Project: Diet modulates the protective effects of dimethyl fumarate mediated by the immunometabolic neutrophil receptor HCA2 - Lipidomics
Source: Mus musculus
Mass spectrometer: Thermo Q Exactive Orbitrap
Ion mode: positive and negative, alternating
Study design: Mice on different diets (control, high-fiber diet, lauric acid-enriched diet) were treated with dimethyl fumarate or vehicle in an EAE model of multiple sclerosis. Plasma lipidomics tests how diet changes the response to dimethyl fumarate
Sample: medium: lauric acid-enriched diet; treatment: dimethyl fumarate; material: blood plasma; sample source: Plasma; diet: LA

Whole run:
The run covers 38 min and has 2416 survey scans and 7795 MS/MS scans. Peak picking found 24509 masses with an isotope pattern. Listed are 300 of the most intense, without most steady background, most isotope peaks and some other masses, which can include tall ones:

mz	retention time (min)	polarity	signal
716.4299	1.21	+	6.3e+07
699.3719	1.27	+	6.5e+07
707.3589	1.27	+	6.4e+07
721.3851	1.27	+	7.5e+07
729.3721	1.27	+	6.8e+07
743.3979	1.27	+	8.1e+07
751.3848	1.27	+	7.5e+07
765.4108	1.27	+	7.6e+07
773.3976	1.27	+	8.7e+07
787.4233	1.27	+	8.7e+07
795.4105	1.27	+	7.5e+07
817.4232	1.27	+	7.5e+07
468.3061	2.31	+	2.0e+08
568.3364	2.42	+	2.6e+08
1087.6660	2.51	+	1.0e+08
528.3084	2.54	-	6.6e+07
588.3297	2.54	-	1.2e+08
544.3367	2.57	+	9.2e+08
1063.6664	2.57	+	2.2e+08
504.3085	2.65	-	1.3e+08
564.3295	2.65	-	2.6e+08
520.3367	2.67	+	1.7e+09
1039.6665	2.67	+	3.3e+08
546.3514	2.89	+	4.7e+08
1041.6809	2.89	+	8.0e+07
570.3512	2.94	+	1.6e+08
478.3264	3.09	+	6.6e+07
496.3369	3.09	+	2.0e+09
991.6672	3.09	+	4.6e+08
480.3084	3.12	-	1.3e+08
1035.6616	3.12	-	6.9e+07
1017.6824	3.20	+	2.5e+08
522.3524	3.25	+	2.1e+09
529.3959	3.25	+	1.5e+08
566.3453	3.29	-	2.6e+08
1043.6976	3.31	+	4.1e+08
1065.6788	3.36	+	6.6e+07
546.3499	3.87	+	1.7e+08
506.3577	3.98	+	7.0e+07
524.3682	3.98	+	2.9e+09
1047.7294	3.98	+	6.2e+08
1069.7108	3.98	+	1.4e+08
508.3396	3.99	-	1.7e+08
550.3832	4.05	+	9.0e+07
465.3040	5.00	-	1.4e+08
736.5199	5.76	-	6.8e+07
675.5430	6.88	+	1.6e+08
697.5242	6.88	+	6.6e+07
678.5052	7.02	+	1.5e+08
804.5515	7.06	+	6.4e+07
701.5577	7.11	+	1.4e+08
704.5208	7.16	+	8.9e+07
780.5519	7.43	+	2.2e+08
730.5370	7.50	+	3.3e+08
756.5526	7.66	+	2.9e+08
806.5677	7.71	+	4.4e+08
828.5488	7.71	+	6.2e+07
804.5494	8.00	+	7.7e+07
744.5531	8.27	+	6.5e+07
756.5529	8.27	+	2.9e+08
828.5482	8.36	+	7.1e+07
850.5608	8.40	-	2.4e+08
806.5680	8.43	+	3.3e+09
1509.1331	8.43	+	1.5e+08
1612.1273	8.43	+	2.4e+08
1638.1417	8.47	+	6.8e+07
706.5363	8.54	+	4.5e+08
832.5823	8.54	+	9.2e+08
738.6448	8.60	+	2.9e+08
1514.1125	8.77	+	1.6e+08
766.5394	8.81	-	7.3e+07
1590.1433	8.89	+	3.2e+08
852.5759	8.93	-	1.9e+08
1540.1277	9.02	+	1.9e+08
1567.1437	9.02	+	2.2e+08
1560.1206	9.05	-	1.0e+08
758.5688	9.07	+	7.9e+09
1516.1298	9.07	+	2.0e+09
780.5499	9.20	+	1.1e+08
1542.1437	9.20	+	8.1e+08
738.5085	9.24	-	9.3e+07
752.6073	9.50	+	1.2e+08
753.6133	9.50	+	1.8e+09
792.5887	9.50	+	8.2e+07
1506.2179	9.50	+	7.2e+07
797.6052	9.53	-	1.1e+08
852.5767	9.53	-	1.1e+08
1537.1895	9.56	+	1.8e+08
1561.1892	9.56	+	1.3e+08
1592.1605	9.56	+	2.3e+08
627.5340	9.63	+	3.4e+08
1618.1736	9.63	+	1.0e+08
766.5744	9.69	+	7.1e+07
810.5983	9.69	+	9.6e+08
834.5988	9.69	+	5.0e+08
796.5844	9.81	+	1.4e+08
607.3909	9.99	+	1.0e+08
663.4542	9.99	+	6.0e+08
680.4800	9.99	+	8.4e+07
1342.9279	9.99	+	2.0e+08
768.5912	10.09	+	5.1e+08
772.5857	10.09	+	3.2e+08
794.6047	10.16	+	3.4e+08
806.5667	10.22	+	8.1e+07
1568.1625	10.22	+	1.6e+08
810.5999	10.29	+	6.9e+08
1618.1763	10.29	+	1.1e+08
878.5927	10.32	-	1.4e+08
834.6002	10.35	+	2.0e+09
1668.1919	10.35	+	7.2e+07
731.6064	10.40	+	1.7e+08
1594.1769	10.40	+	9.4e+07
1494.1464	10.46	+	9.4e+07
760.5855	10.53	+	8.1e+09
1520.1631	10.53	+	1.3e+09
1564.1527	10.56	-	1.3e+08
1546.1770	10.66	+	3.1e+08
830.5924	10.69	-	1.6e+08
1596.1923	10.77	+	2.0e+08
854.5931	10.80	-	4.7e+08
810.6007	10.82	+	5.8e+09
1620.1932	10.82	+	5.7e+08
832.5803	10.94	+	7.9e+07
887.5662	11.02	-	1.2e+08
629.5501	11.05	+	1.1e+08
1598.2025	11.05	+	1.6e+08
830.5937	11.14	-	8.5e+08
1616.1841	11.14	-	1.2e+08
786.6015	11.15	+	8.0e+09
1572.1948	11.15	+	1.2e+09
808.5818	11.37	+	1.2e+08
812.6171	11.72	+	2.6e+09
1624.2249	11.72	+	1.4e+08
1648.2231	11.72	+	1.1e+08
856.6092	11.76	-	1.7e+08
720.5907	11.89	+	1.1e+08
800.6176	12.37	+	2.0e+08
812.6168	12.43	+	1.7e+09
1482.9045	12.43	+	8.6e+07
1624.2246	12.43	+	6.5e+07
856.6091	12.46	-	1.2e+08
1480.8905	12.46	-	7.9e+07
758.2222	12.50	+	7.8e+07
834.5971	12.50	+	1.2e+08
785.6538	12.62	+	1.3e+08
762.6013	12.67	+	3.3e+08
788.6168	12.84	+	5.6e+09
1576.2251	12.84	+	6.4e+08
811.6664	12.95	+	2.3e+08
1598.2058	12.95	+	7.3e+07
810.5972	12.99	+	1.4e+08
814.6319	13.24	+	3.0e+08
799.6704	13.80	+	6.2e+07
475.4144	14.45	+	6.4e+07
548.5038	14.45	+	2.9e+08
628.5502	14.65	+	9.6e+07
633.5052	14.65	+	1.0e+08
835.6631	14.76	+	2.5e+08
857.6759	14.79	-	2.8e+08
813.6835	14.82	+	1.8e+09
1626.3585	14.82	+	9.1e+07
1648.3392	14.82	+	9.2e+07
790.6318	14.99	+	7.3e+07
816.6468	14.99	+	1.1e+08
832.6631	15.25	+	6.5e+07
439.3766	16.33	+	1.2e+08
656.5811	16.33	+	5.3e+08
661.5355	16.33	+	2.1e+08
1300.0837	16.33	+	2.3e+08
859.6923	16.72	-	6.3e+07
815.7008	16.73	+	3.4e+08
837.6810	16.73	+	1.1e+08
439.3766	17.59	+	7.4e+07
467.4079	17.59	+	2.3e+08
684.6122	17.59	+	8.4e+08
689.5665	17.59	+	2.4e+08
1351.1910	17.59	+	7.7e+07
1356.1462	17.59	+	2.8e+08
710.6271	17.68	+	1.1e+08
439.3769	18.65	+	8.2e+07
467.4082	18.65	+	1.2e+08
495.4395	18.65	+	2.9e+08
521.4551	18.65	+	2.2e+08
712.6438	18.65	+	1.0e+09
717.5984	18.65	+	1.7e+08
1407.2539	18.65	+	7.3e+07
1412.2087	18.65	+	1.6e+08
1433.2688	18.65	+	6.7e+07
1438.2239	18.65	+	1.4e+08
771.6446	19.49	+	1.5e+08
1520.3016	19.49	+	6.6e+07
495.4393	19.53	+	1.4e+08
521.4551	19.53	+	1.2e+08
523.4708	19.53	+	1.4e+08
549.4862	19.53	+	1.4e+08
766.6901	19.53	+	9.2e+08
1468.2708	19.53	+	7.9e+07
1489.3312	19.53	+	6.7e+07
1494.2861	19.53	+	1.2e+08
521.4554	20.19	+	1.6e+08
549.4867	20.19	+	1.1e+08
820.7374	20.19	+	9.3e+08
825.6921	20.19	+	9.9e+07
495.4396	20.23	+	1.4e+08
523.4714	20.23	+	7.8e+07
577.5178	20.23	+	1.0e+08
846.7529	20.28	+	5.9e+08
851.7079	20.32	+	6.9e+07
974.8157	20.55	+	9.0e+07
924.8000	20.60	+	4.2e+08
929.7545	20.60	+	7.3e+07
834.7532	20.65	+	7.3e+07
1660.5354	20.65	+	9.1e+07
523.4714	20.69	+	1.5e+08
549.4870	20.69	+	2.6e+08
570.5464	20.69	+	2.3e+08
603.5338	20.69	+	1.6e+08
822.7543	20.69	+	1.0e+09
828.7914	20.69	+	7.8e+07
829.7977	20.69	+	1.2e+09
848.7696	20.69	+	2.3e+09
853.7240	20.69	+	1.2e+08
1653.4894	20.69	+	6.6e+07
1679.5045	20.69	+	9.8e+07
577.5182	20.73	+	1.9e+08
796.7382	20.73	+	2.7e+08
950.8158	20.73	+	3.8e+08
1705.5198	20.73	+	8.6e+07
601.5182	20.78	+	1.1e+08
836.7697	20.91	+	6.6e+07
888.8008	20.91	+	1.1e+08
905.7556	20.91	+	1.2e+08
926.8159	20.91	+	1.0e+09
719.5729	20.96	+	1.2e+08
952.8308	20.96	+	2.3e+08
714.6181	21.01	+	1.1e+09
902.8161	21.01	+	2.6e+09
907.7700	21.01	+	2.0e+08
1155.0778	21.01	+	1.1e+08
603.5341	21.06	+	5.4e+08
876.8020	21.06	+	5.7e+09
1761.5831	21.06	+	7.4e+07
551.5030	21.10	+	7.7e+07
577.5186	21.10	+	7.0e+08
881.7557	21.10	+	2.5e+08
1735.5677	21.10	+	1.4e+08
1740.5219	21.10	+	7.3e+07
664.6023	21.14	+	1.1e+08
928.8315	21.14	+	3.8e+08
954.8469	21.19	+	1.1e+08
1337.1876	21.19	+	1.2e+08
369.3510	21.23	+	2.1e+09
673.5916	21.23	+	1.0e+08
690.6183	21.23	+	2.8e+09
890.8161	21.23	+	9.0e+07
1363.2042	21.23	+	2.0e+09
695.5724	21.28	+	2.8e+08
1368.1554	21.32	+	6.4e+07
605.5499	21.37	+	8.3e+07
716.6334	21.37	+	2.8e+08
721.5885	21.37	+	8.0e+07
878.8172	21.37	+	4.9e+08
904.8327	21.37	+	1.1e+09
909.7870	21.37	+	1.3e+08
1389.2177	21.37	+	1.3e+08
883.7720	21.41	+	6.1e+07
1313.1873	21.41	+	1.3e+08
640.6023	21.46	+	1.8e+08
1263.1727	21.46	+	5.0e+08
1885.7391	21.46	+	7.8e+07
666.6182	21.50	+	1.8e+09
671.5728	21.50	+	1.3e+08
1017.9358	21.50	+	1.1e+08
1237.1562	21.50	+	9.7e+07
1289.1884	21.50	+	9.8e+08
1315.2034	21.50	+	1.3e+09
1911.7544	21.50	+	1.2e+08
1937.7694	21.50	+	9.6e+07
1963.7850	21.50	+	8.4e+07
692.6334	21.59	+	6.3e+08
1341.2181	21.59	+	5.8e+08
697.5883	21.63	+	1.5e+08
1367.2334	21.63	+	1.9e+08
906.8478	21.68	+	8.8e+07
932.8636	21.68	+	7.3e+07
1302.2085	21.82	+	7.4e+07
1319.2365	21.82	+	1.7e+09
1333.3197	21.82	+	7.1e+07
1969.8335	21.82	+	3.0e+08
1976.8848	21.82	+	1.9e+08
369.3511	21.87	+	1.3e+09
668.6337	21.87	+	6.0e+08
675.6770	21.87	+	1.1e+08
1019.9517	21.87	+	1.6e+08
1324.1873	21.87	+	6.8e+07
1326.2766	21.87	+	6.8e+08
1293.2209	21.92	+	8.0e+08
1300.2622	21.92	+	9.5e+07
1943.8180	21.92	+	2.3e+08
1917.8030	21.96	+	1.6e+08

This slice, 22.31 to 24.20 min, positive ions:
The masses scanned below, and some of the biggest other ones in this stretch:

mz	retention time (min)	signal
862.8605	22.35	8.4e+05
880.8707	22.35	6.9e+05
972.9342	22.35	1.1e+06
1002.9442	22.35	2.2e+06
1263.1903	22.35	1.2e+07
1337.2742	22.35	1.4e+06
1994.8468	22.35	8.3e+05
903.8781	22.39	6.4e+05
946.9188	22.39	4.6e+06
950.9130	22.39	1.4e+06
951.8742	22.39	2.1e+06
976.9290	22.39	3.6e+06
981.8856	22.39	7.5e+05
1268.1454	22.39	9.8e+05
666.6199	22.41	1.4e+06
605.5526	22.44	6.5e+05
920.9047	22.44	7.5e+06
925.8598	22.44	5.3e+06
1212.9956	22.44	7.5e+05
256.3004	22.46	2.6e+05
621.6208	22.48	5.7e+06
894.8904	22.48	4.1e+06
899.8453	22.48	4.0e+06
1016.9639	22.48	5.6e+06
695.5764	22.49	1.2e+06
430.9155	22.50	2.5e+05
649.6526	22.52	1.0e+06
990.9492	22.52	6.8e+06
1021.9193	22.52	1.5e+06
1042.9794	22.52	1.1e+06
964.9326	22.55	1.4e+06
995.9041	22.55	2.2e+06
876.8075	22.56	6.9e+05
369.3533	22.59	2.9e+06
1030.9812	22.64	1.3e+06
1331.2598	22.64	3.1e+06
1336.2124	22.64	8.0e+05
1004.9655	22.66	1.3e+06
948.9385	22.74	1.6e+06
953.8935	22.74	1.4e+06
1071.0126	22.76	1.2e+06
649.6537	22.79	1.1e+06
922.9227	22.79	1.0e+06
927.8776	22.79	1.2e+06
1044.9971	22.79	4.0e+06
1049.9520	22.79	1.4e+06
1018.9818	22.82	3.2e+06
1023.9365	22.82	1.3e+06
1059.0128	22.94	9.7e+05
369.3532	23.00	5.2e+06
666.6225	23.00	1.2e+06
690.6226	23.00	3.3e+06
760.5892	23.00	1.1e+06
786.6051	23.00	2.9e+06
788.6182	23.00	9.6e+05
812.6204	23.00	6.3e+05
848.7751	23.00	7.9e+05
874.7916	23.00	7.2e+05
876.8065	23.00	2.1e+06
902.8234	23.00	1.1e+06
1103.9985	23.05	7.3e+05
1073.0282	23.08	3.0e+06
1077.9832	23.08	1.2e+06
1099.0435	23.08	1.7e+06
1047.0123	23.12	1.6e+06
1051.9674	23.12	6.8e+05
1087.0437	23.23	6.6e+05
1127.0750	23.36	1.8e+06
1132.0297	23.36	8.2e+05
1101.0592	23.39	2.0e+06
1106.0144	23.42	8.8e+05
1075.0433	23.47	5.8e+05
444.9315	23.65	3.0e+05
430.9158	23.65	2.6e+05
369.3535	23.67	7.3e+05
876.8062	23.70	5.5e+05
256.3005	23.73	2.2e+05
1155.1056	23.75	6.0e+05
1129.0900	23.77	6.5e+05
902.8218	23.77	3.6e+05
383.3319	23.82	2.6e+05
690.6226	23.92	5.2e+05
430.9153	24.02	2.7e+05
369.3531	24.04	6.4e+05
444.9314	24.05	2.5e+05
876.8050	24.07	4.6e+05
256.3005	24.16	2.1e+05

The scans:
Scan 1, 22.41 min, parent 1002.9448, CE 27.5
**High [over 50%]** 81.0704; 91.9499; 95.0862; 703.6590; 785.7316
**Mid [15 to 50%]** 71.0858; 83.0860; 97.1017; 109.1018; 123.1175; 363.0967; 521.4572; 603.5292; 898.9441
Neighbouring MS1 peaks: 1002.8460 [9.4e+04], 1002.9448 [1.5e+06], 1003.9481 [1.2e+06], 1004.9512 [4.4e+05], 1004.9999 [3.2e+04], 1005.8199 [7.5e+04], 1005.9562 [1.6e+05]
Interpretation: Composition C64H124NO6+; not identified further. Class: Glycerolipids.
Annotated peaks:
- 71.0858 = C5H11+
- 81.0704 = C6H9+
- 83.0860 = C6H11+
- 95.0862 = C7H11+
- 97.1017 = C7H13+
- 109.1018 = C8H13+
- 123.1175 = C9H15+
- 703.6590 = C46H87O4+

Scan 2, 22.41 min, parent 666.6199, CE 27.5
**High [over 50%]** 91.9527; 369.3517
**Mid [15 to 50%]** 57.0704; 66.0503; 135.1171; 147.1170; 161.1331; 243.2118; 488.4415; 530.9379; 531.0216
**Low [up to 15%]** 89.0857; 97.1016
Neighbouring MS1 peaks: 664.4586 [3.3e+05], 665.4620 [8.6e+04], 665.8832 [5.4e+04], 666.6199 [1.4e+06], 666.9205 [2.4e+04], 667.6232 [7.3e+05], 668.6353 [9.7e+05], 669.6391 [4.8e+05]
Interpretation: Lipid: CE 18:2 (C45H76O2, [M+NH4]+). Double-bond position and branching are not determined.
Annotated peaks:
- 57.0704 = C4H9+
- 97.1016 = C7H13+
- 135.1171 = C10H15+
- 147.1170 = C11H15+
- 161.1331 = C12H17+
- 243.2118 = C18H27+
- 369.3517 = C27H45+

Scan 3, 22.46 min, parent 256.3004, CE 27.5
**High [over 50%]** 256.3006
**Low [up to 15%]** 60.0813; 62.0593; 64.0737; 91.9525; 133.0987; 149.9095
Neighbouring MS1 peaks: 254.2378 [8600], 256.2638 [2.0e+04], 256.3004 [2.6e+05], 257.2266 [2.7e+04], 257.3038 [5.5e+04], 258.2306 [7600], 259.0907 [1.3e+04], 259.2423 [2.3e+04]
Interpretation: Composition C17H38N+; not identified further. This scan alone may not settle the call.

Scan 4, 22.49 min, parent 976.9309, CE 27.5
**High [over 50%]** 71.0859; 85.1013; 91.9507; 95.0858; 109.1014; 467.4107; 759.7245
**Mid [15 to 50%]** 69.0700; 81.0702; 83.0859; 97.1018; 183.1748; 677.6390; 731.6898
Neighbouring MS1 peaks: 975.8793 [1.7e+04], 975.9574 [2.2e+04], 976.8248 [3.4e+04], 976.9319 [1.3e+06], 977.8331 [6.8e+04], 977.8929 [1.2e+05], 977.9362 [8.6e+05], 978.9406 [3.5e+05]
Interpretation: Composition C62H122NO6+; not identified further. Class: Glycerolipids. This scan alone may not settle the call.
Annotated peaks:
- 69.0700 = C5H9+
- 71.0859 = C5H11+
- 81.0702 = C6H9+
- 83.0859 = C6H11+
- 85.1013 = C6H13+
- 95.0858 = C7H11+
- 97.1018 = C7H13+
- 109.1014 = C8H13+
- 183.1748 = C12H23O+
- 467.4107 = C29H55O4+
- 731.6898 = C48H91O4+
- 759.7245 = C50H95O4+

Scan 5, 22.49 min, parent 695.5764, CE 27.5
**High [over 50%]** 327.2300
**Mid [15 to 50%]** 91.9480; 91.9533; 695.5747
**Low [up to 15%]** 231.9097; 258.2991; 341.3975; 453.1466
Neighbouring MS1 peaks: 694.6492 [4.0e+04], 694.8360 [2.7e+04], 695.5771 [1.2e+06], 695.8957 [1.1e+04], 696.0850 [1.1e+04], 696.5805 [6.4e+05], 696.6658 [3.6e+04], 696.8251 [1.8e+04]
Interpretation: Probably CE 20:4, C47H76O2, as [M+Na]+. Another ion of the same compound would help confirm this.

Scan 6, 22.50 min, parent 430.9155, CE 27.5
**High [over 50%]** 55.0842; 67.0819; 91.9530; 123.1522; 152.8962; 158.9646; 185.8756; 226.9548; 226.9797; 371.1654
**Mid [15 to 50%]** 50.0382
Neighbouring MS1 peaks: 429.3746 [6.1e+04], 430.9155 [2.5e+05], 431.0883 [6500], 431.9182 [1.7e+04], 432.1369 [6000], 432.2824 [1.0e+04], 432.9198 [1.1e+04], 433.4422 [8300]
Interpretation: Reads as salt cluster ion. This scan alone may not settle the call.

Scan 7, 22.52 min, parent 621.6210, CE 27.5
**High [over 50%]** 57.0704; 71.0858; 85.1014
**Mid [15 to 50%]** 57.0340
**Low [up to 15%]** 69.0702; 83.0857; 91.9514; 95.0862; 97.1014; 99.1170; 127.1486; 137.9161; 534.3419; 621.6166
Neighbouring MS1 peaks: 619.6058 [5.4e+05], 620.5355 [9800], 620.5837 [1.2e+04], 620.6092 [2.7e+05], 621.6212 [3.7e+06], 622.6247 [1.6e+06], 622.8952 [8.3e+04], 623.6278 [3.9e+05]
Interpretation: Low-mass fragments fit 97.1014 C7H13+, 95.0862 C7H11+, 85.1014 C6H13+, 71.0858 C5H11+, 57.0704 C4H9+, 57.0340 C3H5O+. Candidate ion formulas, none certain: C41H81O3+ 0.37. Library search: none.

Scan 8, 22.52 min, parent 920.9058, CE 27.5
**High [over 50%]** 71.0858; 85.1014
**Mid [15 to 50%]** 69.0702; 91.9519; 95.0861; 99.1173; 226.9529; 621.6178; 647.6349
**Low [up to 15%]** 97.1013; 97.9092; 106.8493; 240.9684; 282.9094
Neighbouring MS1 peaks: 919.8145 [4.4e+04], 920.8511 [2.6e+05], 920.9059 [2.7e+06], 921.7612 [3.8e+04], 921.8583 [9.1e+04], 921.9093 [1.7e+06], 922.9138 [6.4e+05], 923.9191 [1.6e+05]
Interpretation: Low-mass fragments fit 99.1173 C7H15+, 97.1013 C7H13+, 95.0861 C7H11+, 85.1014 C6H13+, 71.0858 C5H11+, 69.0702 C5H9+. No formula scored well. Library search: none.

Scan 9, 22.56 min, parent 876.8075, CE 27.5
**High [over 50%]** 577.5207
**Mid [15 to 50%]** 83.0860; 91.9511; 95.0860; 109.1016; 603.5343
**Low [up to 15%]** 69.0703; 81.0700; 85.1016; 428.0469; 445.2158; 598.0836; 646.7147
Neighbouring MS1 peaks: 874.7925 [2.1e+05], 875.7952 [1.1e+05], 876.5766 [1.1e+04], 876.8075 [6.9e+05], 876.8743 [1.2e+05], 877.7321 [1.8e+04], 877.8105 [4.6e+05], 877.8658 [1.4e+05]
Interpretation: Tentative composition C55H106NO6+.
Annotated peaks:
- 69.0703 = C5H9+
- 81.0700 = C6H9+
- 83.0860 = C6H11+
- 85.1016 = C6H13+
- 95.0860 = C7H11+
- 109.1016 = C8H13+
- 577.5207 = C37H69O4+
- 603.5343 = C39H71O4+

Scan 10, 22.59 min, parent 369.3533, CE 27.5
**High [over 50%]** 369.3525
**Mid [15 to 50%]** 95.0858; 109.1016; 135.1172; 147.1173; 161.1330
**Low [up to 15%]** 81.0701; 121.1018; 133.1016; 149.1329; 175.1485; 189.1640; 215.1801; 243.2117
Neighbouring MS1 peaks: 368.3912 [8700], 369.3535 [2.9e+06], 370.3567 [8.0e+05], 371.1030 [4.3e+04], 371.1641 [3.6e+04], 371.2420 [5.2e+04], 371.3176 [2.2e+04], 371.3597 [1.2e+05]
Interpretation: Composition C27H45+; not identified further. Class: Steroids and steroid derivatives.
Annotated peaks:
- 81.0701 = C6H9+
- 95.0858 = C7H11+
- 109.1016 = C8H13+
- 121.1018 = C9H13+
- 133.1016 = C10H13+
- 135.1172 = C10H15+
- 147.1173 = C11H15+
- 149.1329 = C11H17+
- 161.1330 = C12H17+
- 175.1485 = C13H19+
- 189.1640 = C14H21+
- 215.1801 = C16H23+
- 243.2117 = C18H27+
- 369.3525 = C27H45+ precursor

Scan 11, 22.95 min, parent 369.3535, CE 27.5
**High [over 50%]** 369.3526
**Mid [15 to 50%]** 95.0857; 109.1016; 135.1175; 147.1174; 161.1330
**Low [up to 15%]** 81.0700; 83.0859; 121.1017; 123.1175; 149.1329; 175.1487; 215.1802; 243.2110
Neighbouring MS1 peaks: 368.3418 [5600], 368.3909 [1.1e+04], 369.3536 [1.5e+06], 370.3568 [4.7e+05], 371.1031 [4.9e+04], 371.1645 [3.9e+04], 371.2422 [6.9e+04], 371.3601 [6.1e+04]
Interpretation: Composition C27H45+; not identified further. Class: Steroids and steroid derivatives.
Annotated peaks:
- 81.0700 = C6H9+
- 83.0859 = C6H11+
- 95.0857 = C7H11+
- 109.1016 = C8H13+
- 121.1017 = C9H13+
- 123.1175 = C9H15+
- 135.1175 = C10H15+
- 147.1174 = C11H15+
- 149.1329 = C11H17+
- 161.1330 = C12H17+
- 175.1487 = C13H19+
- 215.1802 = C16H23+
- 243.2110 = C18H27+
- 369.3526 = C27H45+ precursor

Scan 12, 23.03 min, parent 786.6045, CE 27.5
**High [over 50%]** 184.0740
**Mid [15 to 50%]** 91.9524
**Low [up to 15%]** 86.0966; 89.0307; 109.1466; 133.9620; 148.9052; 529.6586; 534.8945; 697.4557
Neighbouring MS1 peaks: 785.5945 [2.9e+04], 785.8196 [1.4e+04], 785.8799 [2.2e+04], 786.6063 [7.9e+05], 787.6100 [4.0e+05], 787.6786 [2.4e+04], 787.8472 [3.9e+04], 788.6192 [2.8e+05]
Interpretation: Fragments are those of a phosphatidylcholine. Mass fits PC 36:2, C44H84NO8P, as [M+H]+.
Annotated peaks:
- 86.0966 = C5H12N+
- 184.0740 = C5H15NO4P+

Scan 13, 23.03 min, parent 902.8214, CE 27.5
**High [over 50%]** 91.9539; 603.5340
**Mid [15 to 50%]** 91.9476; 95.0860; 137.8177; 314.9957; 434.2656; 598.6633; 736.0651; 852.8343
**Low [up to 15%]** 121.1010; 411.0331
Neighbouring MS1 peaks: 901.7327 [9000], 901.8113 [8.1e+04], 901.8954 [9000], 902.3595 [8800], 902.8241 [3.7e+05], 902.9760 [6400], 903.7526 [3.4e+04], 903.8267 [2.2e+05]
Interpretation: [M+NH4]+ of TG 54:3, C57H104O6 (rule-based lipid annotation). Only the total of carbons and double bonds is known.
Annotated peaks:
- 95.0860 = C7H11+
- 121.1010 = C9H13+
- 603.5340 = C39H71O4+

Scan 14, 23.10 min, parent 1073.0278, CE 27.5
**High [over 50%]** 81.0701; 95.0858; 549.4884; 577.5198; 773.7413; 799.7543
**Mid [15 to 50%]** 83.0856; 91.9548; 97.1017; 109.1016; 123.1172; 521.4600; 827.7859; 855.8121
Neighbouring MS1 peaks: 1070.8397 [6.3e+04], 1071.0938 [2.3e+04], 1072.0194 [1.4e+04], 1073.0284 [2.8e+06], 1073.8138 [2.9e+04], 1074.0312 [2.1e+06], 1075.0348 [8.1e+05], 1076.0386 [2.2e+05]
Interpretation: Likely formula C69H130O6 ([M+NH4]+, ion C69H134NO6+). Class: Glycerolipids.
Annotated peaks:
- 81.0701 = C6H9+
- 83.0856 = C6H11+
- 95.0858 = C7H11+
- 97.1017 = C7H13+
- 109.1016 = C8H13+
- 123.1172 = C9H15+
- 773.7413 = C51H97O4+
- 799.7543 = C53H99O4+
- 827.7859 = C55H103O4+
- 855.8121 = C57H107O4+

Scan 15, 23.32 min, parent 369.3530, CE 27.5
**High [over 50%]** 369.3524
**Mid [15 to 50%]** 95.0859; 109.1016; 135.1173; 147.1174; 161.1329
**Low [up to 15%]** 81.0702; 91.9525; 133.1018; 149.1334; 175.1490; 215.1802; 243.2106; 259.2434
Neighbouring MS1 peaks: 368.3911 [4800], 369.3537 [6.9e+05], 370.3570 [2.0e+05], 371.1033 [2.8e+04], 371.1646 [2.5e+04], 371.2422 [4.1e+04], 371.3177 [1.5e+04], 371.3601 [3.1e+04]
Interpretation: Composition C27H45+; not identified further. Class: Steroids and steroid derivatives.
Annotated peaks:
- 81.0702 = C6H9+
- 95.0859 = C7H11+
- 109.1016 = C8H13+
- 133.1018 = C10H13+
- 135.1173 = C10H15+
- 147.1174 = C11H15+
- 149.1334 = C11H17+
- 161.1329 = C12H17+
- 175.1490 = C13H19+
- 215.1802 = C16H23+
- 243.2106 = C18H27+
- 259.2434 = C19H31+
- 369.3524 = C27H45+ precursor

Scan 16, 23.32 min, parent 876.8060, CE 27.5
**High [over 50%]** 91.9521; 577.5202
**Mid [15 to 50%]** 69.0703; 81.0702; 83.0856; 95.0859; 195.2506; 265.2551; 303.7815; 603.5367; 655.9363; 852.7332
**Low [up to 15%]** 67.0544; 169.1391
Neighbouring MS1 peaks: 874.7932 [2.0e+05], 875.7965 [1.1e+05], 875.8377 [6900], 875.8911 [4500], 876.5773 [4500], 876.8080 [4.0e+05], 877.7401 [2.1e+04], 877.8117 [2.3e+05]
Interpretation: Level 3: TG 52:2 | C55H102O6 | [M+NH4]+. Sum composition; the individual chains are not resolved.
Annotated peaks:
- 67.0544 = C5H7+
- 69.0703 = C5H9+
- 81.0702 = C6H9+
- 83.0856 = C6H11+
- 95.0859 = C7H11+
- 265.2551 = C18H33O+
- 577.5202 = C37H69O4+
- 603.5367 = C39H71O4+

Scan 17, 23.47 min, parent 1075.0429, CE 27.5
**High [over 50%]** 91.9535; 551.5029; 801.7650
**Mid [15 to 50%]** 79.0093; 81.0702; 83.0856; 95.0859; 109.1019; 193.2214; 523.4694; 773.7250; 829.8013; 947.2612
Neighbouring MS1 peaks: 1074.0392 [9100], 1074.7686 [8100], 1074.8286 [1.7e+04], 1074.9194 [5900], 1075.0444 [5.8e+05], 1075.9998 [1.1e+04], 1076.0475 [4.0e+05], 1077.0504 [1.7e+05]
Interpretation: Low-mass fragments fit 109.1019 C8H13+, 95.0859 C7H11+, 83.0856 C6H11+, 81.0702 C6H9+. No formula scored well. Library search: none.

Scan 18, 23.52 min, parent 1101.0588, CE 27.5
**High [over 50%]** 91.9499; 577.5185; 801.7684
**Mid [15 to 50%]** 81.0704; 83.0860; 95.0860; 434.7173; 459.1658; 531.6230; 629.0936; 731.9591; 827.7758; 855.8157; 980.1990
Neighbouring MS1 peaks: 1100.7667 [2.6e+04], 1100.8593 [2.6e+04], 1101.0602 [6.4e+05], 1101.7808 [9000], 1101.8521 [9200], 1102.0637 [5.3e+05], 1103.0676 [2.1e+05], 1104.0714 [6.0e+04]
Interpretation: Composition C71H138NO6+; not identified further. This scan alone may not settle the call.

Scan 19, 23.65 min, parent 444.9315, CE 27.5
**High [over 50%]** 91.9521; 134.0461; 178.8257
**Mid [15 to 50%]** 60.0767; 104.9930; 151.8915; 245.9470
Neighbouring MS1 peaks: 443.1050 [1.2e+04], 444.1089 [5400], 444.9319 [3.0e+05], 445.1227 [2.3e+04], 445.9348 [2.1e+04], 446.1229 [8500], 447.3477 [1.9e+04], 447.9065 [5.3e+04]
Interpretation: Reads as inorganic or metal-containing ion. This scan alone may not settle the call.

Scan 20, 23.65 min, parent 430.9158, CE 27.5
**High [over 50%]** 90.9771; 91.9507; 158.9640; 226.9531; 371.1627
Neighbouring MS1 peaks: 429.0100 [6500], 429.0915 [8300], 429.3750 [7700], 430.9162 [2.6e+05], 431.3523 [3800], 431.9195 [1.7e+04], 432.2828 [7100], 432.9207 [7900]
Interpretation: Reads as salt cluster ion.

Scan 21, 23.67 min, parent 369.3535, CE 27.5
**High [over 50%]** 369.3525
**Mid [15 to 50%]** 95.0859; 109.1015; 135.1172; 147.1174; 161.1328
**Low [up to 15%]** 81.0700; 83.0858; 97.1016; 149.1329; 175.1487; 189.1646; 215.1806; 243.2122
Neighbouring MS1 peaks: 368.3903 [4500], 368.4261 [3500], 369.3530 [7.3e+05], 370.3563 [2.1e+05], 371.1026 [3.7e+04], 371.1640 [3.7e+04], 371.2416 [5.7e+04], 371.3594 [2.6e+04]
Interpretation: Composition C27H45+; not identified further. Class: Steroids and steroid derivatives.
Annotated peaks:
- 81.0700 = C6H9+
- 83.0858 = C6H11+
- 95.0859 = C7H11+
- 97.1016 = C7H13+
- 109.1015 = C8H13+
- 135.1172 = C10H15+
- 147.1174 = C11H15+
- 149.1329 = C11H17+
- 161.1328 = C12H17+
- 175.1487 = C13H19+
- 189.1646 = C14H21+
- 215.1806 = C16H23+
- 243.2122 = C18H27+
- 369.3525 = C27H45+ precursor

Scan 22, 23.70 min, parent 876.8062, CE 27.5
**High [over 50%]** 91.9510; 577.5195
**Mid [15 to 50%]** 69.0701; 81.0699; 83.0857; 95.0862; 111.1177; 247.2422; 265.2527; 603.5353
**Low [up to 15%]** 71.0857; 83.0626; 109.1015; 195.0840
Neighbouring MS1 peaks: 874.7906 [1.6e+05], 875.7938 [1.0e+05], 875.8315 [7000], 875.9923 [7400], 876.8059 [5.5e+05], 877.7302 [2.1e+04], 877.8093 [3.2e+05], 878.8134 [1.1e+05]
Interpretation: Tentative composition C55H106NO6+.
Annotated peaks:
- 69.0701 = C5H9+
- 71.0857 = C5H11+
- 81.0699 = C6H9+
- 83.0857 = C6H11+
- 95.0862 = C7H11+
- 109.1015 = C8H13+
- 111.1177 = C8H15+
- 247.2422 = C18H31+
- 265.2527 = C18H33O+
- 577.5195 = C37H69O4+
- 603.5353 = C39H71O4+

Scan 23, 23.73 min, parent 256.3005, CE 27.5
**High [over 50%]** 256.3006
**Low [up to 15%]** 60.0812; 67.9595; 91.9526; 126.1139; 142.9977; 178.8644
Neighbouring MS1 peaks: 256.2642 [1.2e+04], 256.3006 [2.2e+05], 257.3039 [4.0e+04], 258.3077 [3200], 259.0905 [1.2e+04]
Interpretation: Composition C17H38N+; not identified further. This scan alone may not settle the call.

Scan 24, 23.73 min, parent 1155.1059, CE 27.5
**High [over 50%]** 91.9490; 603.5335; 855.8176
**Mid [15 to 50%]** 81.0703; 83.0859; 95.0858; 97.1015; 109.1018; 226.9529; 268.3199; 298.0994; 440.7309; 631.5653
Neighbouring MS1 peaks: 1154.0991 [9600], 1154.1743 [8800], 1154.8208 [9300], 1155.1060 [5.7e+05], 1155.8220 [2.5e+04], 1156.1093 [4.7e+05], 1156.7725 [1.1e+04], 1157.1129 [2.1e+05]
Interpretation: Low-mass fragments fit 109.1018 C8H13+, 97.1015 C7H13+, 95.0858 C7H11+, 83.0859 C6H11+, 81.0703 C6H9+. No formula scored well. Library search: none.

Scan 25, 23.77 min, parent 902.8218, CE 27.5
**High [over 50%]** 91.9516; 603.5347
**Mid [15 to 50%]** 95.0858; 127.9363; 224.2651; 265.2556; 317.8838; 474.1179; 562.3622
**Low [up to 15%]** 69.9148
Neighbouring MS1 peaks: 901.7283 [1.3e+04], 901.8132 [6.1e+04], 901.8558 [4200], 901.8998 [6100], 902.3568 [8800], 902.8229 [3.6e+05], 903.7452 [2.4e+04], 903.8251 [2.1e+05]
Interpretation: Lipid: TG 54:3 (C57H104O6, [M+NH4]+). Only the total of carbons and double bonds is known.
Annotated peaks:
- 95.0858 = C7H11+
- 265.2556 = C18H33O+
- 603.5347 = C39H71O4+

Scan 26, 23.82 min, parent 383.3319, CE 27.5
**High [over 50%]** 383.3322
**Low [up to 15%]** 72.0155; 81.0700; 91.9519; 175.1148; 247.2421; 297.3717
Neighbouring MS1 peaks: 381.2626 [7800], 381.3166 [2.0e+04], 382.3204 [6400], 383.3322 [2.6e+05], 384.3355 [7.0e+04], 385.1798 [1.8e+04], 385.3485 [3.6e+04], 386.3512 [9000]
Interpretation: Tentative composition C27H43O+. This spectrum alone may not be enough to confirm it.

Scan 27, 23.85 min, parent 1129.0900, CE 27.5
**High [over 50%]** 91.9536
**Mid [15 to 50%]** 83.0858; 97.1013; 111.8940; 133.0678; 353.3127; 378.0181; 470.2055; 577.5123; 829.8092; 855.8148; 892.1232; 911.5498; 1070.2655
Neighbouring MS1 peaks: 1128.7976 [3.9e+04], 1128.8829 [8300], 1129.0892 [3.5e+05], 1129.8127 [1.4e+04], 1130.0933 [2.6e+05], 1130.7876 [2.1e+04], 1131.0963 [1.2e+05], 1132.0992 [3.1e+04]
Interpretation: Low-mass fragments fit 97.1013 C7H13+, 83.0858 C6H11+. No formula scored well. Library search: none.

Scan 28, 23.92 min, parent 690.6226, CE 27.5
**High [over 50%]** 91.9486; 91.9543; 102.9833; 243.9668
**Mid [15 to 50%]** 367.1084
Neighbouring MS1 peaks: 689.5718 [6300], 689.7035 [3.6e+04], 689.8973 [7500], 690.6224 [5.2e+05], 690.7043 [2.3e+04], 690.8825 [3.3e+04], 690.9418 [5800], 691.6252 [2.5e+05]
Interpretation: Reads as inorganic or metal-containing ion.

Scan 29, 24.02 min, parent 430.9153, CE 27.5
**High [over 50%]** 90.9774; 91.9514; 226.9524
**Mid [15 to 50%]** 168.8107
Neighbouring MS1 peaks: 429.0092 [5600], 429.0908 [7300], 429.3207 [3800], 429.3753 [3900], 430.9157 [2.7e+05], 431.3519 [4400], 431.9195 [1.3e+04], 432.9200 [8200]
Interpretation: Reads as salt cluster ion.

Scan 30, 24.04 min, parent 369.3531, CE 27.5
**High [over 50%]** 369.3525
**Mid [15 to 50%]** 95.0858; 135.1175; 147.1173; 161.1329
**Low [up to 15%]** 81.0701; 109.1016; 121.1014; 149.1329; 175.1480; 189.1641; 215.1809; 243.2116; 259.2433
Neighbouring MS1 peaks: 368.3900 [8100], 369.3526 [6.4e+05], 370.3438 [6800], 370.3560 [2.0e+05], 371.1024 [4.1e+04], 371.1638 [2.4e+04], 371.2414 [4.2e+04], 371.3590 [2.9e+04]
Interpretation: Composition C27H45+; not identified further. Class: Steroids and steroid derivatives.
Annotated peaks:
- 81.0701 = C6H9+
- 95.0858 = C7H11+
- 109.1016 = C8H13+
- 121.1014 = C9H13+
- 135.1175 = C10H15+
- 147.1173 = C11H15+
- 149.1329 = C11H17+
- 161.1329 = C12H17+
- 175.1480 = C13H19+
- 189.1641 = C14H21+
- 215.1809 = C16H23+
- 243.2116 = C18H27+
- 259.2433 = C19H31+
- 369.3525 = C27H45+ precursor

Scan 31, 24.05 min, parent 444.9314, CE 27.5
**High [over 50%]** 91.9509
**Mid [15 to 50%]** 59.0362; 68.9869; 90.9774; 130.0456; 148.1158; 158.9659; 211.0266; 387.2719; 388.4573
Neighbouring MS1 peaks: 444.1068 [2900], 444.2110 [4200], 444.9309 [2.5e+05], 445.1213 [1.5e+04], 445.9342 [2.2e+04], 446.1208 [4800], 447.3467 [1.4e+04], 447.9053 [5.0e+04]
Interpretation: Reads as inorganic or metal-containing ion. This scan alone may not settle the call.

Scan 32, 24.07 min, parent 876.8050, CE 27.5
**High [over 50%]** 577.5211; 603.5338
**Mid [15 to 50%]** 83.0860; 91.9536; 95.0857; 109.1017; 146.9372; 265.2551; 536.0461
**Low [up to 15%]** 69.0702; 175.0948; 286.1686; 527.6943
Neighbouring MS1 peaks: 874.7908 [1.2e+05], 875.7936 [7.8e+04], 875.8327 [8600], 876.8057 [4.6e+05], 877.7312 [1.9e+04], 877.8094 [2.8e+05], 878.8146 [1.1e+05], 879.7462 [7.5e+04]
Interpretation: Level 3: TG 52:2 | C55H102O6 | [M+NH4]+.
Annotated peaks:
- 69.0702 = C5H9+
- 83.0860 = C6H11+
- 95.0857 = C7H11+
- 109.1017 = C8H13+
- 265.2551 = C18H33O+
- 577.5211 = C37H69O4+
- 603.5338 = C39H71O4+

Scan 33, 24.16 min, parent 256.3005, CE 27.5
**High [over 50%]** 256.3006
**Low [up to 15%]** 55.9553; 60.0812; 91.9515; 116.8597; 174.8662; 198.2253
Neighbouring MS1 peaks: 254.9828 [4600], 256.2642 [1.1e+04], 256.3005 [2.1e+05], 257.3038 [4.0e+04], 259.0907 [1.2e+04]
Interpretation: Tentative composition C17H38N+.

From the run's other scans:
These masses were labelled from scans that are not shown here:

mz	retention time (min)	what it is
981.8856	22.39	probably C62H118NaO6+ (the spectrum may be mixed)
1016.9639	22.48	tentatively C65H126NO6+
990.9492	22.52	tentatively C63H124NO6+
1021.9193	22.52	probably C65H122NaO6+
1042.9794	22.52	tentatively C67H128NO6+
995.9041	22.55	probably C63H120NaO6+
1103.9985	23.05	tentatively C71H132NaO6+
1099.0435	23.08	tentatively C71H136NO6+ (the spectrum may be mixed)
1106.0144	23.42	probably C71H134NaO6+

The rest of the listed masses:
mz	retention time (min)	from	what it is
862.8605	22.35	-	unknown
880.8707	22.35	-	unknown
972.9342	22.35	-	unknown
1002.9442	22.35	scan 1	C64H124NO6+
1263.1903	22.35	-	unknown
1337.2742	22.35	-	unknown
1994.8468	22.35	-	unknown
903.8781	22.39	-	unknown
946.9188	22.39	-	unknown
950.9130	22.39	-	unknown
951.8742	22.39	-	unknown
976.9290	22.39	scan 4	probably C62H122NO6+
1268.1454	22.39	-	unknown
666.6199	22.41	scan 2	CE 18:2, C45H76O2 [M+NH4]+
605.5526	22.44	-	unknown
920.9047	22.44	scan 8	unknown
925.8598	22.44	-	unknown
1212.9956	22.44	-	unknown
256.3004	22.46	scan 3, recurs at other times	probably C17H38N+ (perhaps background, or a peak's tail)
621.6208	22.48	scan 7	unknown
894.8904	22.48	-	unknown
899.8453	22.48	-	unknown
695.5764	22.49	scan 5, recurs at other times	likely CE 20:4, C47H76O2 [M+Na]+ (perhaps background, or a peak's tail)
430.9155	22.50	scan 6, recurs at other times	probably a salt cluster ion (perhaps background, or a peak's tail)
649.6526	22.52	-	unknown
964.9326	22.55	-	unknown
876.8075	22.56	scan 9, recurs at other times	tentatively C55H106NO6+ (perhaps background, or a peak's tail)
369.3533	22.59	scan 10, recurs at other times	C27H45+ (perhaps background, or a peak's tail)
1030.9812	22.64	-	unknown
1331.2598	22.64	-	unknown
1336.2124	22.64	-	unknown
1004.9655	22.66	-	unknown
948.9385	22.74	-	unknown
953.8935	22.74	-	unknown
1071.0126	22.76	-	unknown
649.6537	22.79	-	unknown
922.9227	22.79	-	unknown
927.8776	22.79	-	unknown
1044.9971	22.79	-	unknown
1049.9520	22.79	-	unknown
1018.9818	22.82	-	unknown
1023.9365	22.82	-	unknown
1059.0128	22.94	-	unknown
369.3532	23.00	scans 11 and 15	C27H45+
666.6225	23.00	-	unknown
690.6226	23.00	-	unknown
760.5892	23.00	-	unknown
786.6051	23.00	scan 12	PC 36:2, C44H84NO8P [M+H]+
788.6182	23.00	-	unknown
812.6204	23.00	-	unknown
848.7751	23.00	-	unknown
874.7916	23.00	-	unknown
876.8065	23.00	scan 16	TG 52:2, C55H102O6 [M+NH4]+
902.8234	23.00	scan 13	TG 54:3, C57H104O6 [M+NH4]+
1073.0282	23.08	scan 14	probably C69H130O6 [M+NH4]+
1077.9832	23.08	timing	probably [M+Na]+ of the molecule that gives 1073.0282 (C69H130O6)
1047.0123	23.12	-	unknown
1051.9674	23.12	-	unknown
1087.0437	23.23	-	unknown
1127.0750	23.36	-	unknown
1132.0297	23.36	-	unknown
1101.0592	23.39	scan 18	probably C71H138NO6+
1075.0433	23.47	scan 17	unknown
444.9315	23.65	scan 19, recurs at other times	probably an inorganic or metal-containing ion (perhaps background, or a peak's tail)
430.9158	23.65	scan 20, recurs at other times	probably a salt cluster ion (perhaps background, or a peak's tail)
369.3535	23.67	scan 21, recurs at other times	C27H45+ (perhaps background, or a peak's tail)
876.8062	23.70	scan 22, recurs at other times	tentatively C55H106NO6+ (perhaps background, or a peak's tail)
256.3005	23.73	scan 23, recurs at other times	probably C17H38N+ (perhaps background, or a peak's tail)
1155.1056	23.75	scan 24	unknown
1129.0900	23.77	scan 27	unknown
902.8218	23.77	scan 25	TG 54:3, C57H104O6 [M+NH4]+
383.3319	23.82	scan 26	tentatively C27H43O+
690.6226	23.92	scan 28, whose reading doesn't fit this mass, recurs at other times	unknown (perhaps background, or a peak's tail)
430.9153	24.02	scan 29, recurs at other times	probably a salt cluster ion (perhaps background, or a peak's tail)
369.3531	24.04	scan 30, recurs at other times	C27H45+ (perhaps background, or a peak's tail)
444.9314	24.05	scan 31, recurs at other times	probably an inorganic or metal-containing ion (perhaps background, or a peak's tail)
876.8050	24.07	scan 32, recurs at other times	TG 52:2, C55H102O6 [M+NH4]+ (perhaps background, or a peak's tail)
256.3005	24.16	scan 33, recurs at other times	tentatively C17H38N+ (perhaps background, or a peak's tail)

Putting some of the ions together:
- At 23.08 min, 2 masses probably come from one molecule, C69H130O6: 1073.0282 [M+NH4]+ and 1077.9832 [M+Na]+.